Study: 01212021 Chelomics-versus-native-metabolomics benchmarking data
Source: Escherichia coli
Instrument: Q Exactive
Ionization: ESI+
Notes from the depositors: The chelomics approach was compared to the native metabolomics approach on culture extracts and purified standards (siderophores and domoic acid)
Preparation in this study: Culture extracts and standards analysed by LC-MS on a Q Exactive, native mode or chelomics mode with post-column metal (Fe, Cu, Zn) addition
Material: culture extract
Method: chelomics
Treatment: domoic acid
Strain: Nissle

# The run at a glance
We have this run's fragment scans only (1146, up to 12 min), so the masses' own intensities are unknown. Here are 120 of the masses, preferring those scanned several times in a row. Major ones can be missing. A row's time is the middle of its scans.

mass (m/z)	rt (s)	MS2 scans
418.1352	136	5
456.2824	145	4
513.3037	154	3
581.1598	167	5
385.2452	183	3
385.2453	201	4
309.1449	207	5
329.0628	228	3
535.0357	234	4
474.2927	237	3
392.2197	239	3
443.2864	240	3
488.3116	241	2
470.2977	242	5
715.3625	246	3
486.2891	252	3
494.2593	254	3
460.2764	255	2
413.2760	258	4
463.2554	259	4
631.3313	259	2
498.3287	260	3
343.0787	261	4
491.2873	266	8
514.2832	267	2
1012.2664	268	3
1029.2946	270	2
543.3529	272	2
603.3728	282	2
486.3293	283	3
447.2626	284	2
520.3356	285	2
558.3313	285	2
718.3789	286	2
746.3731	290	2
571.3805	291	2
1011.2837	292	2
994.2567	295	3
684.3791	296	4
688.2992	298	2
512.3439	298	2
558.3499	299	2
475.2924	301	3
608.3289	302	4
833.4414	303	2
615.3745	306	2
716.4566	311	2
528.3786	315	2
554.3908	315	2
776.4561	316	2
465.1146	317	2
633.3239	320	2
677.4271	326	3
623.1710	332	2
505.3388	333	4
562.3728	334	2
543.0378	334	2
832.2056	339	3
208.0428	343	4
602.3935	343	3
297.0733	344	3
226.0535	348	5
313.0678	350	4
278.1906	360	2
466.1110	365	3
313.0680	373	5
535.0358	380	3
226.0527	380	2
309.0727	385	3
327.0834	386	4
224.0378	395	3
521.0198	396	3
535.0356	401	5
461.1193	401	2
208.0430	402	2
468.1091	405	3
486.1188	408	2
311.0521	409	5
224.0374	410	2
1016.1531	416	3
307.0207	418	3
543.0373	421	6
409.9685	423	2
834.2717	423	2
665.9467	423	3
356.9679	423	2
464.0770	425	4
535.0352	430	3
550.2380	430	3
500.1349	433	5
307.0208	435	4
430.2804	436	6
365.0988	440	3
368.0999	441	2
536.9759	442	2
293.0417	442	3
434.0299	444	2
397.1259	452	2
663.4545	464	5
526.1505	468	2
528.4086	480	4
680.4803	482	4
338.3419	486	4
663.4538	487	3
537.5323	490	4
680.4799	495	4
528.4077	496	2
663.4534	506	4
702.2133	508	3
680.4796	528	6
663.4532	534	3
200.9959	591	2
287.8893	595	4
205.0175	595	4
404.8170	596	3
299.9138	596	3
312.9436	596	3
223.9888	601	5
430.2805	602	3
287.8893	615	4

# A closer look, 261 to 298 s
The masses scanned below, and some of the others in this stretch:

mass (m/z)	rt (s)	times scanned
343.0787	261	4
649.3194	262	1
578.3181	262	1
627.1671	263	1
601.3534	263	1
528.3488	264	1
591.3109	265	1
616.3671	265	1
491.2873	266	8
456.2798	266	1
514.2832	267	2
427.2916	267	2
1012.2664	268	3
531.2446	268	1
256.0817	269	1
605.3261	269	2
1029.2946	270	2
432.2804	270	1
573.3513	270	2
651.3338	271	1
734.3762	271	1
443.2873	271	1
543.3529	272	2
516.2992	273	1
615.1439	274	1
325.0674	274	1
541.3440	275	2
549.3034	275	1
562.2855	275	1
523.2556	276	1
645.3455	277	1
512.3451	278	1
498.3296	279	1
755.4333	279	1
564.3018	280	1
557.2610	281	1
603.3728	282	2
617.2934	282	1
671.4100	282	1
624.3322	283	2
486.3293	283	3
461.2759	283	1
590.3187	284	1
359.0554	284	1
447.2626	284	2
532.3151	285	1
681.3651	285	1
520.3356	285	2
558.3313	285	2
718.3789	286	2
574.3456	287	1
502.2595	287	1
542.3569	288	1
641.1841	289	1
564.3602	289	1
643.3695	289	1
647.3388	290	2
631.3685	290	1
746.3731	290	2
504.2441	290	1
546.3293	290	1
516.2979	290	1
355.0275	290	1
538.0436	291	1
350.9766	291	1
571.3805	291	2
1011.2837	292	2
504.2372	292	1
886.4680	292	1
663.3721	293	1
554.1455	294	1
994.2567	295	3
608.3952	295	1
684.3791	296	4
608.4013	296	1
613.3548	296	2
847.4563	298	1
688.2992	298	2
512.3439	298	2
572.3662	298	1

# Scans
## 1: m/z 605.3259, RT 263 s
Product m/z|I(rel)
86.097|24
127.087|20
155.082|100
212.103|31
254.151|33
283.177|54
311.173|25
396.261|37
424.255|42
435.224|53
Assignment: Fragments with one fitting formula: 155.082 C7H11N2O2+, 127.087 C6H11N2O+, 86.097 C5H12N+. No formula scored well. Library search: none.

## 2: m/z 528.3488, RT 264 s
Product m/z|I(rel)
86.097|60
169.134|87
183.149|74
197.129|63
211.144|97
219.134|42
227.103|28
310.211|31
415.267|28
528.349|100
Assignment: Fragments with one fitting formula: 86.097 C5H12N+. No formula scored well. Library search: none.

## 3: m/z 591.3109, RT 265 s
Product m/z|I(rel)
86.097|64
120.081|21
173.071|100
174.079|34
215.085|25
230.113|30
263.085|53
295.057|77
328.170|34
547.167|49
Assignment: Fragments with one fitting formula: 120.081 C8H10N+, 86.097 C5H12N+. Formula candidates: C31H47N2O7S+, score 0.15. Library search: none.

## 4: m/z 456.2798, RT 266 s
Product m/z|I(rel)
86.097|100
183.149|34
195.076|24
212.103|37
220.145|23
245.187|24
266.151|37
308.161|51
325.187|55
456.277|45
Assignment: Fragments with one fitting formula: 86.097 C5H12N+. No formula scored well. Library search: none.

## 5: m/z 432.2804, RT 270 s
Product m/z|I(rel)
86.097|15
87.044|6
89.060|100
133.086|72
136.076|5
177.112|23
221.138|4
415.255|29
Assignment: Likely Nonaethylene glycol, OCCOCCOCCOCCOCCOCCOCCOCCOCCO (C18H38O10, [M+NH4]+). Confidence 0.87. Class: Organooxygen compounds.
Chance of each structure for C18H38O10 [M+NH4]+: Nonaethylene glycol, OCCOCCOCCOCCOCCOCCOCCOCCOCCO: 0.87 | other: 0.13
Assigned peaks: m/z 415.255 C18H39O10+ (NH3 lost) | m/z 221.138 C10H21O5+ (piece *CCOCCOCCOCCOCCO) | m/z 177.112 C8H17O4+ (piece *CCOCCOCCOCCO) | m/z 133.086 C6H13O3+ (piece *CCOCCOCCO) | m/z 89.060 C4H9O2+ (piece *CCOCCO) | m/z 87.044 C4H7O2+

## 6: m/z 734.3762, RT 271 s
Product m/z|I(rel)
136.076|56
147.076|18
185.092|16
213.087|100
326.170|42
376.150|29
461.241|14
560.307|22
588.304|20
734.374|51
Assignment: Fragments with one fitting formula: 147.076 C5H11N2O3+, 136.076 C8H10NO+. No formula scored well. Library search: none.

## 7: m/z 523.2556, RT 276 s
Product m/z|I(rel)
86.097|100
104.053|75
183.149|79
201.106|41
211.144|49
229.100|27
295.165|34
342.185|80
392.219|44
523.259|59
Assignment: Fragments with one fitting formula: 86.097 C5H12N+. No formula scored well. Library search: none.

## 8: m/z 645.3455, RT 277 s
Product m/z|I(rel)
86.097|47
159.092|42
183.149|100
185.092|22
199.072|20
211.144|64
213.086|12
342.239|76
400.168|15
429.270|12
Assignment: Fragments with one fitting formula: 159.092 C10H11N2+, 86.097 C5H12N+. Formula candidates: C28H49N6O11+, score 0.10. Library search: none.

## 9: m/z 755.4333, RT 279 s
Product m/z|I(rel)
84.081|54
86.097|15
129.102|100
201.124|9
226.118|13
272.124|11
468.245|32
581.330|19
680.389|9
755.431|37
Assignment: Fragments with one fitting formula: 129.102 C6H13N2O+, 86.097 C5H12N+, 84.081 C5H10N+. No formula scored well. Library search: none.

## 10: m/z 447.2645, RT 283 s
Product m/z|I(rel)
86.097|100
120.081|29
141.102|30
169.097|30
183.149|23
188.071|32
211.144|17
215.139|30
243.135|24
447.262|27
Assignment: Fragments with one fitting formula: 169.097 C8H13N2O2+, 141.102 C7H13N2O+, 120.081 C8H10N+, 86.097 C5H12N+. Formula candidates: C20H39N4O5S+, score 0.25. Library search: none.

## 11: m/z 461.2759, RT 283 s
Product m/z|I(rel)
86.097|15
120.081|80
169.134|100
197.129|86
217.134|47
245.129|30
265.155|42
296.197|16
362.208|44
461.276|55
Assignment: Fragments with one fitting formula: 169.134 C9H17N2O+, 120.081 C8H10N+, 86.097 C5H12N+. Formula candidates: C24H37N4O5+, score 0.23. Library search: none.

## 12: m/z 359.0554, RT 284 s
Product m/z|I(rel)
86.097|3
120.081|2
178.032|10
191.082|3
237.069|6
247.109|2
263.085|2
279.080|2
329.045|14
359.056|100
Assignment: Mass differences fit CH2O to 329.045. Fragments with one fitting formula: 120.081 C8H10N+, 86.097 C5H12N+. Formula candidates: C13H15N2O8S+, score 0.27. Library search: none.

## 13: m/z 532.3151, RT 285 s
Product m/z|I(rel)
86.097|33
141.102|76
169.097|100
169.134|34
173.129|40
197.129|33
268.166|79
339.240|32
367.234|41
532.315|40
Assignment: Fragments with one fitting formula: 173.129 C8H17N2O2+, 169.134 C9H17N2O+, 169.097 C8H13N2O2+, 141.102 C7H13N2O+, 86.097 C5H12N+. No formula scored well. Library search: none.

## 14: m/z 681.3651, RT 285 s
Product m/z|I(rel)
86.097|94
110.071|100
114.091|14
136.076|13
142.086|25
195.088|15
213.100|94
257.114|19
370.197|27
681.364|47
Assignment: Fragments with one fitting formula: 142.086 C7H12NO2+, 136.076 C8H10NO+, 114.091 C6H12NO+, 110.071 C5H8N3+, 86.097 C5H12N+. No formula scored well. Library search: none.

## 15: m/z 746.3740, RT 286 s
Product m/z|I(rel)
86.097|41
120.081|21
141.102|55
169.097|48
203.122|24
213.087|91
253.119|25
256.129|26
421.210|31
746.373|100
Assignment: Tentative composition C35H52N7O11+. Confidence 0.56.
Assigned peaks: m/z 746.373 C35H52N7O11+ (precursor) | m/z 421.210 C20H29N4O6+ | m/z 256.129 C11H18N3O4+ | m/z 213.087 C9H13N2O4+ | m/z 169.097 C8H13N2O2+ | m/z 141.102 C7H13N2O+ | m/z 120.081 C8H10N+ | m/z 86.097 C5H12N+

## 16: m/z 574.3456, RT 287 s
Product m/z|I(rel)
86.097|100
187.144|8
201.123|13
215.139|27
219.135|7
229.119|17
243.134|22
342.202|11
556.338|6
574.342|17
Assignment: Fragments with one fitting formula: 86.097 C5H12N+. No formula scored well. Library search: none.

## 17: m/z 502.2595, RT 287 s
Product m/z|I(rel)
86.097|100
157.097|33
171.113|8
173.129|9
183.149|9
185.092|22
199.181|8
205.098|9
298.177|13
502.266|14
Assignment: Fragments with one fitting formula: 173.129 C8H17N2O2+, 171.113 C8H15N2O2+, 157.097 C7H13N2O2+, 86.097 C5H12N+. Formula candidates: C23H40N3O7S+, score 0.12. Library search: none.

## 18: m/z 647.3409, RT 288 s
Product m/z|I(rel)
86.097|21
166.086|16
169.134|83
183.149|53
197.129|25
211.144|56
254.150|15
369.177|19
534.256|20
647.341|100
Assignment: C31H47N6O9+; most likely C31H46N6O9 as [M+H]+. No structure assigned. Confidence 0.82.
Assigned peaks: m/z 647.341 C31H47N6O9+ (precursor) | m/z 534.256 C25H36N5O8+ | m/z 369.177 C16H25N4O6+ | m/z 254.150 C12H20N3O3+ | m/z 211.144 C11H19N2O2+ | m/z 197.129 C10H17N2O2+ | m/z 183.149 C10H19N2O+ | m/z 169.134 C9H17N2O+ | m/z 166.086 C9H12NO2+ | m/z 86.097 C5H12N+

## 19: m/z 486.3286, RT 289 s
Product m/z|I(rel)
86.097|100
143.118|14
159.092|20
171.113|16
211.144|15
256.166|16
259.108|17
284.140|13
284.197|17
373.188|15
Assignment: C23H44N5O6+; most likely C23H43N5O6 as [M+H]+. No structure assigned. This scan alone may not settle the call. Confidence 0.73.
Assigned peaks: m/z 284.197 C14H26N3O3+ | m/z 259.108 C14H15N2O3+ | m/z 256.166 C12H22N3O3+ | m/z 211.144 C11H19N2O2+ | m/z 171.113 C8H15N2O2+ | m/z 159.092 C10H11N2+ | m/z 143.118 C7H15N2O+ | m/z 86.097 C5H12N+

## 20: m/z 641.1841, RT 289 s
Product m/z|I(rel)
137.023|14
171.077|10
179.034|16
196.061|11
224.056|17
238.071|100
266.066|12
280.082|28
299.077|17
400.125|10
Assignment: Fragments with one fitting formula: 171.077 C7H11N2O3+. Formula candidates: C27H33N2O16+, score 0.19. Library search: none.

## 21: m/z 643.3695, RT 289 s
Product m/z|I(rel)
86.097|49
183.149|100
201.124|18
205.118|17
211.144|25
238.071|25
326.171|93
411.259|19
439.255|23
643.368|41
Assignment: C29H51N6O10+; most likely C29H50N6O10 as [M+H]+. No structure assigned. Confidence 0.82.
Assigned peaks: m/z 643.368 C29H51N6O10+ (precursor) | m/z 326.171 C15H24N3O5+ | m/z 238.071 C11H12NO5+ | m/z 211.144 C11H19N2O2+ | m/z 205.118 C8H17N2O4+ | m/z 201.124 C9H17N2O3+ | m/z 183.149 C10H19N2O+ | m/z 86.097 C5H12N+

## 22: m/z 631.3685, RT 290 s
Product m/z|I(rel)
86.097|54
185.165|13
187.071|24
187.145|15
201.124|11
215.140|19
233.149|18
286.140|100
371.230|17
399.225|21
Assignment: Fragments with one fitting formula: 86.097 C5H12N+. No formula scored well. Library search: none.

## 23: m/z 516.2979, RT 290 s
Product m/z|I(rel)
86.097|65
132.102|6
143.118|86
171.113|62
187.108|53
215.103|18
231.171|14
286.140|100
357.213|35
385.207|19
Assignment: Fragments with one fitting formula: 171.113 C8H15N2O2+, 143.118 C7H15N2O+, 132.102 C6H14NO2+, 86.097 C5H12N+. No formula scored well. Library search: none.

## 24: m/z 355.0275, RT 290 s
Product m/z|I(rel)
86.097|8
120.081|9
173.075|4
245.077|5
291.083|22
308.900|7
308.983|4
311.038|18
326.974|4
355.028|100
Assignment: Mass differences fit CO2 to 311.038. Fragments with one fitting formula: 120.081 C8H10N+, 86.097 C5H12N+. Formula candidates: C10H15N2O8S2+, score 0.34. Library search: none.

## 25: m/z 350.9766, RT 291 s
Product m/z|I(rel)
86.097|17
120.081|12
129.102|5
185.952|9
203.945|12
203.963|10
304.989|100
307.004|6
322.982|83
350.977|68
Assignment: Mass differences fit CO to 322.982. Fragments with one fitting formula: 120.081 C8H10N+, 86.097 C5H12N+. Formula candidates: C9H7N2O11S+, score 0.24. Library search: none.

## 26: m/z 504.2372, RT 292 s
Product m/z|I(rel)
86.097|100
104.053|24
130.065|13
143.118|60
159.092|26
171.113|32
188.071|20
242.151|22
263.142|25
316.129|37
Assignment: Fragments with one fitting formula: 171.113 C8H15N2O2+, 159.092 C10H11N2+, 143.118 C7H15N2O+, 130.065 C9H8N+, 86.097 C5H12N+. Formula candidates: C22H38N3O8S+, score 0.12. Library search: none.

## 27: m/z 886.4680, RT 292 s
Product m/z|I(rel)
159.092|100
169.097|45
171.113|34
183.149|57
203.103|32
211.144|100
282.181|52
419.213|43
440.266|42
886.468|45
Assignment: C42H64N9O12+; most likely C42H63N9O12 as [M+H]+. No structure assigned. Confidence 0.74.
Assigned peaks: m/z 886.468 C42H64N9O12+ (precursor) | m/z 282.181 C14H24N3O3+ | m/z 211.144 C11H19N2O2+ | m/z 203.103 C8H15N2O4+ | m/z 183.149 C10H19N2O+ | m/z 171.113 C8H15N2O2+ | m/z 169.097 C8H13N2O2+ | m/z 159.092 C10H11N2+

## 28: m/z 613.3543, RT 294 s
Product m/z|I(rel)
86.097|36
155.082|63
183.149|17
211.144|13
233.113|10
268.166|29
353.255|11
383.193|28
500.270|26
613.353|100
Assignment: C28H49N6O9+; most likely C28H48N6O9 as [M+H]+. No structure assigned. Confidence 0.82.
Assigned peaks: m/z 613.353 C28H49N6O9+ (precursor) | m/z 500.270 C22H38N5O8+ | m/z 383.193 C17H27N4O6+ | m/z 268.166 C13H22N3O3+ | m/z 233.113 C9H17N2O5+ | m/z 211.144 C11H19N2O2+ | m/z 183.149 C10H19N2O+ | m/z 155.082 C7H11N2O2+ | m/z 86.097 C5H12N+

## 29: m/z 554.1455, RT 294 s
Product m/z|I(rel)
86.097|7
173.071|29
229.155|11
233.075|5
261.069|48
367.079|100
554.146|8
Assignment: Fragments with one fitting formula: 86.097 C5H12N+. Formula candidates: C23H28N3O11S+, score 0.11. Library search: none.

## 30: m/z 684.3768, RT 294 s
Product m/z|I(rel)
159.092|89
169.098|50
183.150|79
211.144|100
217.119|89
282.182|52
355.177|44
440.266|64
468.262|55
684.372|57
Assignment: Fragments with one fitting formula: 169.098 C8H13N2O2+, 159.092 C10H11N2+. No formula scored well. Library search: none.

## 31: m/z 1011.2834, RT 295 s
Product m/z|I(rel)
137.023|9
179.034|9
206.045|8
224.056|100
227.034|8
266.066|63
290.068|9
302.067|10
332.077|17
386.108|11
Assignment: Tentatively diglucosyl-enterobactin, O=C(NC1COC(=O)C(NC(=O)c2cc(C3OC(CO)C(O)C(O)C3O)cc(O)c2O)COC(=O)C(NC(=O)c2cc(C3OC(CO)C(O)C(O)C3O)cc(O)c2O)COC1=O)c1cccc(O)c1O (C42H47N3O25, [M+NH4]+). Confidence 0.51.
Chance of each structure for C42H47N3O25 [M+NH4]+: diglucosyl-enterobactin, O=C(NC1COC(=O)C(NC(=O)c2cc(C3OC(CO)C(O)C(O)C3O)cc(O)c2O)COC(=O)C(NC(=O)c2cc(C3OC(CO)C(O)C(O)C3O)cc(O)c2O)COC1=O)c1cccc(O)c1O: 0.51 | other: 0.49
Assigned peaks: m/z 386.108 C16H20NO10+ | m/z 332.077 C16H14NO7+ | m/z 302.067 C15H12NO6+ | m/z 290.068 C14H12NO6+ | m/z 266.066 C12H12NO6+ | m/z 227.034 C13H7O4+ | m/z 224.056 C10H10NO5+ | m/z 206.045 C10H8NO4+ | m/z 179.034 C9H7O4+ | m/z 137.023 C7H5O3+

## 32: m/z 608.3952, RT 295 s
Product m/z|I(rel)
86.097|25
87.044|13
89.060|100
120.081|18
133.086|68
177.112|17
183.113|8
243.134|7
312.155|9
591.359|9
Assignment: Fragments with one fitting formula: 133.086 C6H13O3+, 120.081 C8H10N+, 89.060 C4H9O2+, 87.044 C4H7O2+, 86.097 C5H12N+. No formula scored well. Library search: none.

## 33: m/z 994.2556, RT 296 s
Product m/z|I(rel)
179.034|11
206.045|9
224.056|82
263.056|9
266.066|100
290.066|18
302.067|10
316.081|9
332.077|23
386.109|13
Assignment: Comes out with scan 31, and together they fit one molecule, C42H47N3O25, as [M+NH4]+ there and [M+H]+ here. [M+H]+ of C42H47N3O25; a weak lead is diglucosyl-enterobactin, O=C(NC1COC(=O)C(NC(=O)c2cc(C3OC(CO)C(O)C(O)C3O)cc(O)c2O)COC(=O)C(NC(=O)c2cc(C3OC(CO)C(O)C(O)C3O)cc(O)c2O)COC1=O)c1cccc(O)c1O or something close to it. Confidence 0.51.
Chance of each structure for C42H47N3O25 [M+H]+: diglucosyl-enterobactin, O=C(NC1COC(=O)C(NC(=O)c2cc(C3OC(CO)C(O)C(O)C3O)cc(O)c2O)COC(=O)C(NC(=O)c2cc(C3OC(CO)C(O)C(O)C3O)cc(O)c2O)COC1=O)c1cccc(O)c1O: 0.21 | other: 0.79
Assigned peaks: m/z 386.109 C16H20NO10+ | m/z 332.077 C16H14NO7+ | m/z 316.081 C16H14NO6+ | m/z 302.067 C15H12NO6+ | m/z 290.066 C14H12NO6+ | m/z 266.066 C12H12NO6+ | m/z 263.056 C13H11O6+ | m/z 224.056 C10H10NO5+ | m/z 206.045 C10H8NO4+ | m/z 179.034 C9H7O4+

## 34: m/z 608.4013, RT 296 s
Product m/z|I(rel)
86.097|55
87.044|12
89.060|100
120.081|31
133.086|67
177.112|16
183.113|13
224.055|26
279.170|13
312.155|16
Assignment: Fragments with one fitting formula: 133.086 C6H13O3+, 120.081 C8H10N+, 89.060 C4H9O2+, 87.044 C4H7O2+, 86.097 C5H12N+. No formula scored well. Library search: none.

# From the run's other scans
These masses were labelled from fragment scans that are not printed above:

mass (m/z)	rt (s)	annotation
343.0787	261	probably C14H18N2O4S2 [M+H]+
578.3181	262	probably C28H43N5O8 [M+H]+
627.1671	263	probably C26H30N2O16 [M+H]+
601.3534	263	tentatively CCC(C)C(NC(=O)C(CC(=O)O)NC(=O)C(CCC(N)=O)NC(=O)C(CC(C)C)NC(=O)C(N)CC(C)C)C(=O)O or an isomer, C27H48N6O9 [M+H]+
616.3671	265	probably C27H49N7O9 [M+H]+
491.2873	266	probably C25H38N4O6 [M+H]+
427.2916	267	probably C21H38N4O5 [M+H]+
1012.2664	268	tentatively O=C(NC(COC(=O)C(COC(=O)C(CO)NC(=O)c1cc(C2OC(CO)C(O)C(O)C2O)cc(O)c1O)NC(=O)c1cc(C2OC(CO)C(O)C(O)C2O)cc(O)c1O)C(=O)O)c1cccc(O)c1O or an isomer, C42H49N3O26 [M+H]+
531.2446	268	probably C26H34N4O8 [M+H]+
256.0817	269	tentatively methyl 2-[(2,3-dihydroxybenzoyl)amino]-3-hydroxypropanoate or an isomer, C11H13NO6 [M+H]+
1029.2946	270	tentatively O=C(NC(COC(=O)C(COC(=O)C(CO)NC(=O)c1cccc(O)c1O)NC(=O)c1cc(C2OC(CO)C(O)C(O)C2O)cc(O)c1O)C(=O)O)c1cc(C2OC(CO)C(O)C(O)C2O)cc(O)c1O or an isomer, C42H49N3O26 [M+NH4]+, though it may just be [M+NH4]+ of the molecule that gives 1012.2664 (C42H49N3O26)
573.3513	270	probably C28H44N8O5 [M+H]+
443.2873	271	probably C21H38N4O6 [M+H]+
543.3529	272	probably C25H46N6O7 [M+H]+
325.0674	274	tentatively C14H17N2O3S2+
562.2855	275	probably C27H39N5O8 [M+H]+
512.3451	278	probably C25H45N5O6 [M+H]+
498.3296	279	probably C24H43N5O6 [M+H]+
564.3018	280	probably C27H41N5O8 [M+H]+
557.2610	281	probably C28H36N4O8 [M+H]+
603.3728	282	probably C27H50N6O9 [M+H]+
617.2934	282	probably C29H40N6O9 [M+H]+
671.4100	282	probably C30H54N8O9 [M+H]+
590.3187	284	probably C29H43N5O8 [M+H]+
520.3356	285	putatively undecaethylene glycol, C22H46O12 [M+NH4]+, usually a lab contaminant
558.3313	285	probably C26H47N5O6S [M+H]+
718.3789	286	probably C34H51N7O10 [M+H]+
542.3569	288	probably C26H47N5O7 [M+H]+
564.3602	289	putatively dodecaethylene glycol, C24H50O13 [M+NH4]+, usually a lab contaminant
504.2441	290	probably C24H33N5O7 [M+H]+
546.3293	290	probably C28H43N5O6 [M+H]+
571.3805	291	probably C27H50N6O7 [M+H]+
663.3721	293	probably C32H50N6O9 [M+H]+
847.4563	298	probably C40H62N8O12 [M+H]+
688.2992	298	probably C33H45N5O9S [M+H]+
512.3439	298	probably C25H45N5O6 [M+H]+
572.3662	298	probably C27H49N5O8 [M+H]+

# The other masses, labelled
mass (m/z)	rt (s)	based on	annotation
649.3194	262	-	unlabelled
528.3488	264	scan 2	unlabelled
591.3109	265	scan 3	unlabelled
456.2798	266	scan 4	unlabelled
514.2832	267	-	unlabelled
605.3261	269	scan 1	unlabelled
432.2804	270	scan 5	likely Nonaethylene glycol, C18H38O10 [M+NH4]+, usually a lab contaminant
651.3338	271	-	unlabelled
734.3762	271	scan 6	unlabelled
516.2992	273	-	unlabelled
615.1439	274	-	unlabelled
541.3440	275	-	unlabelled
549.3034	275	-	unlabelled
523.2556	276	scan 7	unlabelled
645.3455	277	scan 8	unlabelled
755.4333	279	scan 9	unlabelled
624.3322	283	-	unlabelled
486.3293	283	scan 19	probably C23H43N5O6 [M+H]+
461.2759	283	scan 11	unlabelled
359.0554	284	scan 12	unlabelled
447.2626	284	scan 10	unlabelled
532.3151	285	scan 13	unlabelled
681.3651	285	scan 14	unlabelled
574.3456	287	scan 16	unlabelled
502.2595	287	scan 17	unlabelled
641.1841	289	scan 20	unlabelled
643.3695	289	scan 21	probably C29H50N6O10 [M+H]+
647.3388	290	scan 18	probably C31H46N6O9 [M+H]+
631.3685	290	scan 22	unlabelled
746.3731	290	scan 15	tentatively C35H52N7O11+
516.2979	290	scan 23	unlabelled
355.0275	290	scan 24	unlabelled
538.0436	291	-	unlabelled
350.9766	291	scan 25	unlabelled
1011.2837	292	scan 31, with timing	probably [M+NH4]+ of the molecule that gives 994.2567 (tentatively diglucosyl-enterobactin or an isomer)
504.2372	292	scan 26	unlabelled
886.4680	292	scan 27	probably C42H63N9O12 [M+H]+
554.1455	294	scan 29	unlabelled
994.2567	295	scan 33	tentatively diglucosyl-enterobactin or an isomer, C42H47N3O25 [M+H]+
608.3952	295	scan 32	unlabelled
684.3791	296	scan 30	unlabelled
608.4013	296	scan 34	unlabelled
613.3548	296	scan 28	probably C28H48N6O9 [M+H]+

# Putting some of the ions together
- At 295 s, 2 masses probably come from one molecule, tentatively diglucosyl-enterobactin or an isomer (C42H47N3O25): 994.2567 [M+H]+ and 1011.2837 [M+NH4]+.